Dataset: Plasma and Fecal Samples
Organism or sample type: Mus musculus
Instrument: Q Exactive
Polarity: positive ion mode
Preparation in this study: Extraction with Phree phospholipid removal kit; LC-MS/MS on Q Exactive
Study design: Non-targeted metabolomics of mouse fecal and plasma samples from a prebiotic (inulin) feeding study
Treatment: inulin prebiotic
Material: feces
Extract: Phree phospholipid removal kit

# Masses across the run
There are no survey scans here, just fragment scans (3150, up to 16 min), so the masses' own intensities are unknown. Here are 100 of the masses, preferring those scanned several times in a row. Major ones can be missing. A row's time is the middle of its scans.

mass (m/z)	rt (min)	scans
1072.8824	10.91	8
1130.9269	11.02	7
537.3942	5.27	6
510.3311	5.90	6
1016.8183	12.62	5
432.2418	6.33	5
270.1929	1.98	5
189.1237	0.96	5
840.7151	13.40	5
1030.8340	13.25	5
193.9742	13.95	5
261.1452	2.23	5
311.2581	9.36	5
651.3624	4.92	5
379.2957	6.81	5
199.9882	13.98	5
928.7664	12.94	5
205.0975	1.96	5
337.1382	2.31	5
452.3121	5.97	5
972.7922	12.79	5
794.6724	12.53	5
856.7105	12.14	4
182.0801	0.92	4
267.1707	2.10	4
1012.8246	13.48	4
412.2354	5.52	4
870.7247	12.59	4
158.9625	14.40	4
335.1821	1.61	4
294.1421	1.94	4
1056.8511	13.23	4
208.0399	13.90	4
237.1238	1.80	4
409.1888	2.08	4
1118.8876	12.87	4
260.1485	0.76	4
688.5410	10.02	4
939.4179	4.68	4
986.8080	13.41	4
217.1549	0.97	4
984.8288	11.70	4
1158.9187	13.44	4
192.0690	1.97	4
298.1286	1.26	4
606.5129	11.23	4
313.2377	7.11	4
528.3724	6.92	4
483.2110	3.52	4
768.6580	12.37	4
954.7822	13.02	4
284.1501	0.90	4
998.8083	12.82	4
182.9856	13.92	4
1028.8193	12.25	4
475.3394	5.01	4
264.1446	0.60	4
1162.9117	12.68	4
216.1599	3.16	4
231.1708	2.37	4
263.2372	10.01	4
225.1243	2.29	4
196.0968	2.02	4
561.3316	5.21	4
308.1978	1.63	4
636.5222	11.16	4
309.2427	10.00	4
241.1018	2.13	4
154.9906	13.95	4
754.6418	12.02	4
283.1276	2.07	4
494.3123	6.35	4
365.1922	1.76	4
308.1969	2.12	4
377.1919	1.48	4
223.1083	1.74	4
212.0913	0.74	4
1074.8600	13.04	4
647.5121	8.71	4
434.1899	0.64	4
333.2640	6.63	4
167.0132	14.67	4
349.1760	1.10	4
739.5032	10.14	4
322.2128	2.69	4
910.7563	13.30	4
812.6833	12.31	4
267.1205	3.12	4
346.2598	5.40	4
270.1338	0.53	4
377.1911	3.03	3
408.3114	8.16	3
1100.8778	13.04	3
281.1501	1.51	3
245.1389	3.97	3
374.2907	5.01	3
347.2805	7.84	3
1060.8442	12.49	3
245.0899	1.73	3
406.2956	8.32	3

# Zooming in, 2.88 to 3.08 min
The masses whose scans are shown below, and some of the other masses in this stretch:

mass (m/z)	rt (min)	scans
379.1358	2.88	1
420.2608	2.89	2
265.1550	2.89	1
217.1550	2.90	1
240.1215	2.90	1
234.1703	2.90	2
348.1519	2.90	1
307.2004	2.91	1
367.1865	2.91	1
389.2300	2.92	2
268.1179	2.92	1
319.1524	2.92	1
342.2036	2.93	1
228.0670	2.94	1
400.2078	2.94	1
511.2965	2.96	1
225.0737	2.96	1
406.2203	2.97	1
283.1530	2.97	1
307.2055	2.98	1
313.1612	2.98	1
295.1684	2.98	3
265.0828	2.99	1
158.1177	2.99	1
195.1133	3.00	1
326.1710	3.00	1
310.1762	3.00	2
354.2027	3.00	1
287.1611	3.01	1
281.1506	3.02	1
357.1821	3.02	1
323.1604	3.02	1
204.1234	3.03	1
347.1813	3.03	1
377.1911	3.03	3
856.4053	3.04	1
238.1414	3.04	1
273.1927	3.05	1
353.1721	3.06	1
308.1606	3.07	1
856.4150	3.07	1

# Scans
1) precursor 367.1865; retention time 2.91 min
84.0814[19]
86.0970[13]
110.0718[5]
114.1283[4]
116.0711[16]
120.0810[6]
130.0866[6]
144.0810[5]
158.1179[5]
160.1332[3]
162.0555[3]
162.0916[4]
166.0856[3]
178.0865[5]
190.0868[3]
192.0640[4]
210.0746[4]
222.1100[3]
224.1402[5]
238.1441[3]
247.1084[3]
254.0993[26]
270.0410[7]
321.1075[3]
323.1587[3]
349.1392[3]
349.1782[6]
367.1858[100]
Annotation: Neutral losses: C5H7NO3 to 238.1441. Low-mass fragments fit 158.1179 C8H16NO2+, 144.0810 C10H10N+, 130.0866 C6H12NO2+, 120.0810 C8H10N+, 116.0711 C5H10NO2+, 114.1283 C7H16N+, 86.0970 C5H12N+, 84.0814 C5H10N+. Commonly read as 120.0810 (phenylalanine immonium), 86.0970 (leucine or isoleucine immonium), 84.0814 (lysine or pipecolate immonium), though other structures fit.

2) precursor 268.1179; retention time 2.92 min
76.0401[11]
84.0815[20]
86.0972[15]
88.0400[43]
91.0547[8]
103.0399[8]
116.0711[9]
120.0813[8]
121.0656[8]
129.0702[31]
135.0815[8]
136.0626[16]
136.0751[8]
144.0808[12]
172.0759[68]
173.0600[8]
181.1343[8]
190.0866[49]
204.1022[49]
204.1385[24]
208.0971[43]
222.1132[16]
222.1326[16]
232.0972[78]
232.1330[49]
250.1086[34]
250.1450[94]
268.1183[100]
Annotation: C13H18NO5+; most likely C13H17NO5 as [M+H]+. No structure assigned.
Peak assignments: m/z 76.0401 C2H6NO2+ | m/z 84.0815 C5H10N+ | m/z 86.0972 C5H12N+ | m/z 88.0400 C3H6NO2+ | m/z 91.0547 C7H7+ | m/z 103.0399 C4H7O3+ | m/z 116.0711 C5H10NO2+ | m/z 120.0813 C8H10N+ | m/z 121.0656 C8H9O+ | m/z 129.0702 C10H9+ | m/z 135.0815 C9H11O+ | m/z 136.0751 C8H10NO+ | m/z 144.0808 C10H10N+ | m/z 172.0759 C11H10NO+ | m/z 173.0600 C11H9O2+ | m/z 190.0866 C11H12NO2+ | m/z 204.1022 C12H14NO2+ | m/z 208.0971 C11H14NO3+ | m/z 222.1132 C12H16NO3+ | m/z 232.0972 C13H14NO3+ | m/z 250.1086 C13H16NO4+ | m/z 268.1183 precursor

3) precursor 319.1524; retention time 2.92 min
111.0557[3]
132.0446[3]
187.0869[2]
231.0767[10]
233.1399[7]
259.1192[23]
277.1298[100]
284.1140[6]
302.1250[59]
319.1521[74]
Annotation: Best ion formula, uncertain: C14H19N6O3+.
Peak assignments: m/z 231.0767 C12H11N2O3+ | m/z 233.1399 C12H17N4O+ | m/z 259.1192 C13H15N4O2+ | m/z 277.1298 C13H17N4O3+ | m/z 284.1140 C14H14N5O2+ | m/z 302.1250 C14H16N5O3+ | m/z 319.1521 precursor

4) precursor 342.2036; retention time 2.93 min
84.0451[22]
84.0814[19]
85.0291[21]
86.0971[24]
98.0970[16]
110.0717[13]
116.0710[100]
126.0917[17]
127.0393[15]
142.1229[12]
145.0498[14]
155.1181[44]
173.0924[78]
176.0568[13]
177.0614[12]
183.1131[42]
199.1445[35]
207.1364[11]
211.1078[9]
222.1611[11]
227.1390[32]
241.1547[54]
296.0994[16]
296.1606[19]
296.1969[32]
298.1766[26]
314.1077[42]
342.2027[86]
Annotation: Best ion formula, uncertain: C16H28N3O5+.
Peak assignments: m/z 84.0451 C4H6NO+ | m/z 84.0814 C5H10N+ | m/z 85.0291 C4H5O2+ | m/z 86.0971 C5H12N+ | m/z 98.0970 C6H12N+ | m/z 110.0717 C5H8N3+ | m/z 116.0710 C5H10NO2+ | m/z 126.0917 C7H12NO+ | m/z 127.0393 C6H7O3+ | m/z 142.1229 C8H16NO+ | m/z 145.0498 C6H9O4+ | m/z 155.1181 C8H15N2O+ | m/z 173.0924 C7H13N2O3+ | m/z 183.1131 C9H15N2O2+ | m/z 199.1445 C10H19N2O2+ | m/z 207.1364 C11H17N3O+• | m/z 211.1078 C10H15N2O3+ | m/z 222.1611 C12H20N3O+ | m/z 227.1390 C11H19N2O3+ | m/z 241.1547 C12H21N2O3+ | m/z 296.1606 C14H22N3O4+ | m/z 296.1969 C15H26N3O3+ | m/z 298.1766 C14H24N3O4+ | m/z 342.2027 precursor

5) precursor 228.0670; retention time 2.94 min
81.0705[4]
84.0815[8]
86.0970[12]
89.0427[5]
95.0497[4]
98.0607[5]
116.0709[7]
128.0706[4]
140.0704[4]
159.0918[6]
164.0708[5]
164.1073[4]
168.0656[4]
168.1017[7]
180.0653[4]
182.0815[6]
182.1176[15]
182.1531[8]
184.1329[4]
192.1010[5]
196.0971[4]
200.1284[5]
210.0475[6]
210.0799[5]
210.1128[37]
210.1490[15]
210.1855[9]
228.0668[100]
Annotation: Low-mass fragments fit 95.0497 C6H7O+.

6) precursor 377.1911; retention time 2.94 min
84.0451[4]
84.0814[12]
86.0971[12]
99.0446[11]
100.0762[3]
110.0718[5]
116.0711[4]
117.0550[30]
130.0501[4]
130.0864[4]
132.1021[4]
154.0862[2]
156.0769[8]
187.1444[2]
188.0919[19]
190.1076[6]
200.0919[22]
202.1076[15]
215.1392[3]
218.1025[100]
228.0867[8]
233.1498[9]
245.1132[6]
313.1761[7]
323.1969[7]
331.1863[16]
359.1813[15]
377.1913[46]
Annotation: C16H29N2O8+; most likely C16H28N2O8 as [M+H]+. No structure assigned. Class: Carboxylic acids and derivatives.
Peak assignments: m/z 84.0451 C4H6NO+ | m/z 84.0814 C5H10N+ | m/z 86.0971 C5H12N+ | m/z 99.0446 C5H7O2+ | m/z 116.0711 C5H10NO2+ | m/z 117.0550 C5H9O3+ | m/z 130.0501 C5H8NO3+ | m/z 130.0864 C6H12NO2+ | m/z 132.1021 C6H14NO2+ | m/z 188.0919 C8H14NO4+ | m/z 190.1076 C8H16NO4+ | m/z 200.0919 C9H14NO4+ | m/z 202.1076 C9H16NO4+ | m/z 218.1025 C9H16NO5+ | m/z 228.0867 C10H14NO5+ | m/z 233.1498 C10H21N2O4+ | m/z 245.1132 C10H17N2O5+ | m/z 313.1761 C15H25N2O5+ | m/z 331.1863 C15H27N2O6+ | m/z 359.1813 C16H27N2O7+ | m/z 377.1913 precursor

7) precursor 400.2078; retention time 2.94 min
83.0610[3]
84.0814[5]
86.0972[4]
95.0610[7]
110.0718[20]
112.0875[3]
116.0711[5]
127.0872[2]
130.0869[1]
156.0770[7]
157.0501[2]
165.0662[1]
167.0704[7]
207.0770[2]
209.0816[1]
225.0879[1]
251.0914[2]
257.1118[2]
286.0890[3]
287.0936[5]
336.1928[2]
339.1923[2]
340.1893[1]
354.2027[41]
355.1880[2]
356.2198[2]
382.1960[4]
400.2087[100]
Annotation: C18H30N3O7+; most likely C18H29N3O7 as [M+H]+. No structure assigned.
Peak assignments: m/z 83.0610 C4H7N2+ | m/z 84.0814 C5H10N+ | m/z 86.0972 C5H12N+ | m/z 95.0610 C5H7N2+ | m/z 110.0718 C5H8N3+ | m/z 112.0875 C5H10N3+ | m/z 116.0711 C5H10NO2+ | m/z 156.0770 C6H10N3O2+ | m/z 157.0501 C7H9O4+ | m/z 167.0704 C9H11O3+ | m/z 207.0770 C10H11N2O3+ | m/z 251.0914 C13H15O5+ | m/z 336.1928 C17H26N3O4+ | m/z 339.1923 C17H27N2O5+ | m/z 354.2027 C17H28N3O5+ | m/z 355.1880 C17H27N2O6+ | m/z 356.2198 C17H30N3O5+ | m/z 400.2087 precursor
Possible structures for C18H29N3O7 [M+H]+ (probability): 0.12 O=C(CCCCCCCC(=O)OCC(O)CO)NC(Cc1cnc[nH]1)C(=O)O (in silico) | 0.04 CCC(CO)(CO)COC(=O)CCCCC(=O)NC(Cc1cnc[nH]1)C(=O)O (in silico) | 0.84 not listed

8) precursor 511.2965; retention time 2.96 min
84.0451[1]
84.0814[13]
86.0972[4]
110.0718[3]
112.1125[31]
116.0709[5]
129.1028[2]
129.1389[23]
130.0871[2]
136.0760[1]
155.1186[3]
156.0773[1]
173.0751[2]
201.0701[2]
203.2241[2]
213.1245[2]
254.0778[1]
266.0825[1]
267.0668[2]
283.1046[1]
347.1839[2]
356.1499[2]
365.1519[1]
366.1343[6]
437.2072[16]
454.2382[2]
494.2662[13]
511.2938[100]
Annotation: Low-mass fragments fit 155.1186 C8H15N2O+, 130.0871 C6H12NO2+, 129.1389 C7H17N2+, 116.0709 C5H10NO2+, 112.1125 C7H14N+, 86.0972 C5H12N+, 84.0814 C5H10N+. Commonly read as 84.0814 (lysine or pipecolate immonium), though other structures fit.

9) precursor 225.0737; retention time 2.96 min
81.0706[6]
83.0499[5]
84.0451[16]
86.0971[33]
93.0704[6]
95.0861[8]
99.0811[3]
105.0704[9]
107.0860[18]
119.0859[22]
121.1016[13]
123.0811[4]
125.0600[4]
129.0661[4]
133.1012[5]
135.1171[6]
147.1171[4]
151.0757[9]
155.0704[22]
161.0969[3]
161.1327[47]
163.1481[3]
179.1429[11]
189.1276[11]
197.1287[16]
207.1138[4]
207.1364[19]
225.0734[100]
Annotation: Low-mass fragments fit 129.0661 C5H9N2O2+, 125.0600 C7H9O2+, 123.0811 C8H11O+, 99.0811 C6H11O+, 95.0861 C7H11+, 93.0704 C7H9+, 84.0451 C4H6NO+, 83.0499 C5H7O+, 81.0706 C6H9+. Commonly read as 84.0451 (glutamate or glutamine fragment), though other structures fit.

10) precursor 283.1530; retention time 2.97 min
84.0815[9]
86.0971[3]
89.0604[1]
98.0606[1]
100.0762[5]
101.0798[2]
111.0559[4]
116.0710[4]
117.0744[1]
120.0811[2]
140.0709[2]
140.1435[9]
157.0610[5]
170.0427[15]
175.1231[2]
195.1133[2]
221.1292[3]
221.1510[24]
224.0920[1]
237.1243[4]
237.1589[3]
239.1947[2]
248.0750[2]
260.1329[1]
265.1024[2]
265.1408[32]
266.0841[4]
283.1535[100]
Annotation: Low-mass fragments fit 140.1435 C9H18N+, 120.0811 C8H10N+, 116.0710 C5H10NO2+, 111.0559 C5H7N2O+, 100.0762 C5H10NO+, 86.0971 C5H12N+, 84.0815 C5H10N+. Commonly read as 84.0815 (lysine or pipecolate immonium), though other structures fit.

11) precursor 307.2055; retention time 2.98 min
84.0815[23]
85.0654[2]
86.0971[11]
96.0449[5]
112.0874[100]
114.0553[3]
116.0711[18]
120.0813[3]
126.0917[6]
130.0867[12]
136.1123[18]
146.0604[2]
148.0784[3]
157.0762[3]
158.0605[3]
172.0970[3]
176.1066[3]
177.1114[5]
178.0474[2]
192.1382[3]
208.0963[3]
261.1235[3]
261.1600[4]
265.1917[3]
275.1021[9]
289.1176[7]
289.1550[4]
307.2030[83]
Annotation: Low-mass fragments fit 130.0867 C6H12NO2+, 116.0711 C5H10NO2+, 86.0971 C5H12N+, 84.0815 C5H10N+. Commonly read as 84.0815 (lysine or pipecolate immonium), though other structures fit.

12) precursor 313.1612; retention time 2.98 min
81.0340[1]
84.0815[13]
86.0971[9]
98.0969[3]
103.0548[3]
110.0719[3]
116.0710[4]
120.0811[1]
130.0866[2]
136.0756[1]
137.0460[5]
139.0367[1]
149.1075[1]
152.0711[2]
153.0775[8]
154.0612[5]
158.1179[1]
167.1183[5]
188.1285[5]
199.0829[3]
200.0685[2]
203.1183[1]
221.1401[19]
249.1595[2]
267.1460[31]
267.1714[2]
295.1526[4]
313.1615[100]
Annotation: Low-mass fragments fit 154.0612 C6H8N3O2+, 153.0775 C6H9N4O+, 130.0866 C6H12NO2+, 116.0710 C5H10NO2+, 103.0548 C8H7+, 98.0969 C6H12N+, 86.0971 C5H12N+, 84.0815 C5H10N+. Commonly read as 86.0971 (leucine or isoleucine immonium), 84.0815 (lysine or pipecolate immonium), though other structures fit. Tentative formulas, best first: C12H21N6O4+, score 0.35.

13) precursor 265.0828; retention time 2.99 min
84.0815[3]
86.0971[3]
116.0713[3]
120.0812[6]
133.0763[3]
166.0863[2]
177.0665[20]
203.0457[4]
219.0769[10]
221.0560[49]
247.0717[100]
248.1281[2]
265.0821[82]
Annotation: Best ion formula, uncertain: C12H13N2O5+.
Peak assignments: m/z 120.0812 C8H10N+ | m/z 177.0665 C9H9N2O2+ | m/z 203.0457 C10H7N2O3+ | m/z 219.0769 C11H11N2O3+ | m/z 221.0560 C10H9N2O4+ | m/z 247.0717 C12H11N2O4+ | m/z 265.0821 precursor

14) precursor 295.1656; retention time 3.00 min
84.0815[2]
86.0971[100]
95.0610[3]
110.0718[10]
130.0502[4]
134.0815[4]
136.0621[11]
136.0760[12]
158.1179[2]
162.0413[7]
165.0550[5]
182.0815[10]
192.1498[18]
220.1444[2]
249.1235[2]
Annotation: [M+H]+ of C15H22N2O4; a weak lead is H-Leu-Tyr-OH, CC(C)CC(N)C(=O)NC(Cc1ccc(O)cc1)C(=O)O or something close to it. Class: Carboxylic acids and derivatives.
Peak assignments: m/z 86.0971 C5H12N+ | m/z 134.0815 C5H12NO3+ | m/z 136.0760 C8H10NO+ | m/z 165.0550 C9H9O3+ | m/z 182.0815 C9H12NO3+
Possible structures for C15H22N2O4 [M+H]+ (probability): 0.16 H-Leu-Tyr-OH, CC(C)CC(N)C(=O)NC(Cc1ccc(O)cc1)C(=O)O | 0.13 Ile-Tyr, CCC(C)C(N)C(=O)NC(Cc1ccc(O)cc1)C(=O)O | 0.71 not listed

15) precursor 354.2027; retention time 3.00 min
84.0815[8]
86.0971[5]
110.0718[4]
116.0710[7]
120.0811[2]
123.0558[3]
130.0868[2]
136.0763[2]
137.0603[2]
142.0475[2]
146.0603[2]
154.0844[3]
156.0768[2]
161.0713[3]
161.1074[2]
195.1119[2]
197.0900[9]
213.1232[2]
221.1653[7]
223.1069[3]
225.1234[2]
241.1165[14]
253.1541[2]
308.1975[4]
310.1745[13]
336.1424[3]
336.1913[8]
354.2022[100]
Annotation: Best ion formula, uncertain: C15H29N3NaO5+.
Peak assignments: m/z 84.0815 C5H10N+ | m/z 86.0971 C5H12N+ | m/z 110.0718 C5H8N3+ | m/z 116.0710 C5H10NO2+ | m/z 120.0811 C8H10N+ | m/z 123.0558 C6H7N2O+ | m/z 130.0868 C6H12NO2+ | m/z 136.0763 C8H10NO+ | m/z 137.0603 C8H9O2+ | m/z 142.0475 C4H9NNaO3+ | m/z 146.0603 C9H8NO+ | m/z 154.0844 C6H13NNaO2+ | m/z 156.0768 C6H10N3O2+ | m/z 161.0713 C9H9N2O+ | m/z 161.1074 C10H13N2+ | m/z 195.1119 C8H16N2NaO2+ | m/z 197.0900 C7H14N2NaO3+ | m/z 213.1232 C10H17N2O3+ | m/z 221.1653 C13H21N2O+ | m/z 223.1069 C9H16N2NaO3+ | m/z 225.1234 C11H17N2O3+ | m/z 241.1165 C9H18N2NaO4+ | m/z 310.1745 C13H25N3NaO4+ | m/z 336.1913 C15H27N3NaO4+ | m/z 354.2022 precursor

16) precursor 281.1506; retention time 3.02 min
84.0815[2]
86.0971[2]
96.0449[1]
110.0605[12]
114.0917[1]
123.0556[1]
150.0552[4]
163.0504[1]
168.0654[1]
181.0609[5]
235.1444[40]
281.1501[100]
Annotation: Best ion formula, uncertain: C14H21N2O4+. This scan alone may not settle the call.
Peak assignments: m/z 84.0815 C5H10N+ | m/z 86.0971 C5H12N+ | m/z 110.0605 C6H8NO+ | m/z 150.0552 C8H8NO2+ | m/z 181.0609 C8H9N2O3+ | m/z 235.1444 C13H19N2O2+ | m/z 281.1501 precursor

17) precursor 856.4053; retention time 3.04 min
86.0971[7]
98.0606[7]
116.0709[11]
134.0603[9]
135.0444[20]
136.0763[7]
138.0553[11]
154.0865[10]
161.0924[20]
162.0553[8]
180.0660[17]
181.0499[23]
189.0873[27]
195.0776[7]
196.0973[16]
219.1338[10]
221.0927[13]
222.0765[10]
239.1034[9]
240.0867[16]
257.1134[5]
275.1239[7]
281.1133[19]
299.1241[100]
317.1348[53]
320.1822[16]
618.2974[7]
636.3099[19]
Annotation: Low-mass fragments fit 161.0924 C6H13N2O3+, 138.0553 C7H8NO2+, 136.0763 C8H10NO+, 116.0709 C5H10NO2+, 98.0606 C5H8NO+, 86.0971 C5H12N+.

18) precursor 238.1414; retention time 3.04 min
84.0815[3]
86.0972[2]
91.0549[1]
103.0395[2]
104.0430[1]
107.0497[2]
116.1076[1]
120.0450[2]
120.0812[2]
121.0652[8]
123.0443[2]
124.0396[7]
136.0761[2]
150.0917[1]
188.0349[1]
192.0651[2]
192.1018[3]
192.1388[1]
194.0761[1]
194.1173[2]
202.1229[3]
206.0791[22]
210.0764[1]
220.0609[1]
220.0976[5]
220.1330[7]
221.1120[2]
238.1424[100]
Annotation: Composition C11H21NNaO3+; not identified further. Another ion of the same compound would help confirm this.

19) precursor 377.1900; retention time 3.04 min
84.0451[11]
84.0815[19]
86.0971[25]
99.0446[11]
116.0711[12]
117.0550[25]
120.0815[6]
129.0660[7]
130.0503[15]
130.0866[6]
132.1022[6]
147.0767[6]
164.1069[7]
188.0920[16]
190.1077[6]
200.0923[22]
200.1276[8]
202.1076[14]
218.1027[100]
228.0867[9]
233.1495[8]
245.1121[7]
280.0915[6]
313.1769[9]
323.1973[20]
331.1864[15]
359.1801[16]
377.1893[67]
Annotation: Neutral losses: H2O to 359.1801, CH2O2 to 331.1864. Low-mass fragments fit 147.0767 C5H11N2O3+, 130.0866 C6H12NO2+, 130.0503 C5H8NO3+, 129.0660 C5H9N2O2+, 120.0815 C8H10N+, 117.0550 C5H9O3+, 116.0711 C5H10NO2+, 99.0446 C5H7O2+, 86.0971 C5H12N+, 84.0815 C5H10N+, 84.0451 C4H6NO+. Commonly read as 86.0971 (leucine or isoleucine immonium), 84.0815 (lysine or pipecolate immonium), though other structures fit.

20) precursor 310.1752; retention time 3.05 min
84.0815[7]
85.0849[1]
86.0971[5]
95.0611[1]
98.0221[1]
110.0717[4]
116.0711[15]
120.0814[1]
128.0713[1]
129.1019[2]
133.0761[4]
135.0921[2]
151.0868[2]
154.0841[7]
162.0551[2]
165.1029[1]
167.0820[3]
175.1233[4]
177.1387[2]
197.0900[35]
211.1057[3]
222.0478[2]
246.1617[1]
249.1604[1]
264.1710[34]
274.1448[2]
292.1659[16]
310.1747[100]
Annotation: C13H25N3NaO4+; most likely C13H25N3O4 as [M+Na]+. No structure assigned.
Peak assignments: m/z 84.0815 C5H10N+ | m/z 86.0971 C5H12N+ | m/z 110.0717 C5H8N3+ | m/z 116.0711 C5H10NO2+ | m/z 129.1019 C6H13N2O+ | m/z 133.0761 C8H9N2+ | m/z 135.0921 C8H11N2+ | m/z 151.0868 C8H11N2O+ | m/z 154.0841 C6H13NNaO2+ | m/z 162.0551 C9H8NO2+ | m/z 167.0820 C8H11N2O2+ | m/z 175.1233 C11H15N2+ | m/z 177.1387 C11H17N2+ | m/z 197.0900 C7H14N2NaO3+ | m/z 211.1057 C8H16N2NaO3+ | m/z 310.1747 precursor

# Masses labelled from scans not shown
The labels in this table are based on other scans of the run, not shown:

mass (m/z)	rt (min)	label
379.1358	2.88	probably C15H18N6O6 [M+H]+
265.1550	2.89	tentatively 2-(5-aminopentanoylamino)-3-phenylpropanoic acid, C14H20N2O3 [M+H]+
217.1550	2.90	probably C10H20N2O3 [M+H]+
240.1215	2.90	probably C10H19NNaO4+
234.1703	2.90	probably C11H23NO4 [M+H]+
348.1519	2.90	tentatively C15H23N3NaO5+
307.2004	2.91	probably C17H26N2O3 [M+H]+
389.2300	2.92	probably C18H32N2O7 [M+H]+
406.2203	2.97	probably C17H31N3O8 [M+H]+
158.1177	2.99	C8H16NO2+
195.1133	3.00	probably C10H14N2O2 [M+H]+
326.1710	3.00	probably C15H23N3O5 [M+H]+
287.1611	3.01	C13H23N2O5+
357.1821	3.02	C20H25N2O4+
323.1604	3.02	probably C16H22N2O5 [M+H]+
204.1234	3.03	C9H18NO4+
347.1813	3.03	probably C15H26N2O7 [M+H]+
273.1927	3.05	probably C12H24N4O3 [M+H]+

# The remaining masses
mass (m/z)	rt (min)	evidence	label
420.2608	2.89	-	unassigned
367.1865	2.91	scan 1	unassigned
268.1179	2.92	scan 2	probably C13H17NO5 [M+H]+
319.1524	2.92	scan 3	tentatively C14H19N6O3+
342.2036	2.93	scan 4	tentatively C16H28N3O5+
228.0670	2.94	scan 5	unassigned
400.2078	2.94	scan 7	probably C18H29N3O7 [M+H]+
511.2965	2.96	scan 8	unassigned
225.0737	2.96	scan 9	unassigned
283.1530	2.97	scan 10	unassigned
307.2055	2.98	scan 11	unassigned
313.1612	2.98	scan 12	unassigned
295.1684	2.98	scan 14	tentatively H-Leu-Tyr-OH or an isomer, C15H22N2O4 [M+H]+
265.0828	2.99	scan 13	tentatively C12H13N2O5+
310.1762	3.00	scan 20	probably C13H25N3O4 [M+Na]+
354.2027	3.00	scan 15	tentatively C15H29N3NaO5+
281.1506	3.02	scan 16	tentatively C14H21N2O4+
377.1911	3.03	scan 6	probably C16H28N2O8 [M+H]+
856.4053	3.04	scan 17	unassigned
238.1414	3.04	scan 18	probably C11H21NNaO3+
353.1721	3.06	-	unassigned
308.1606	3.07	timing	probably [M+H-H2O]+ of the molecule that gives 326.1710 (C15H23N3O5)
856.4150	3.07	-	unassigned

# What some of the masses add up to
- At 3.00 min, 2 masses probably come from one molecule, C15H23N3O5: 326.1710 [M+H]+ and 308.1606 [M+H-H2O]+.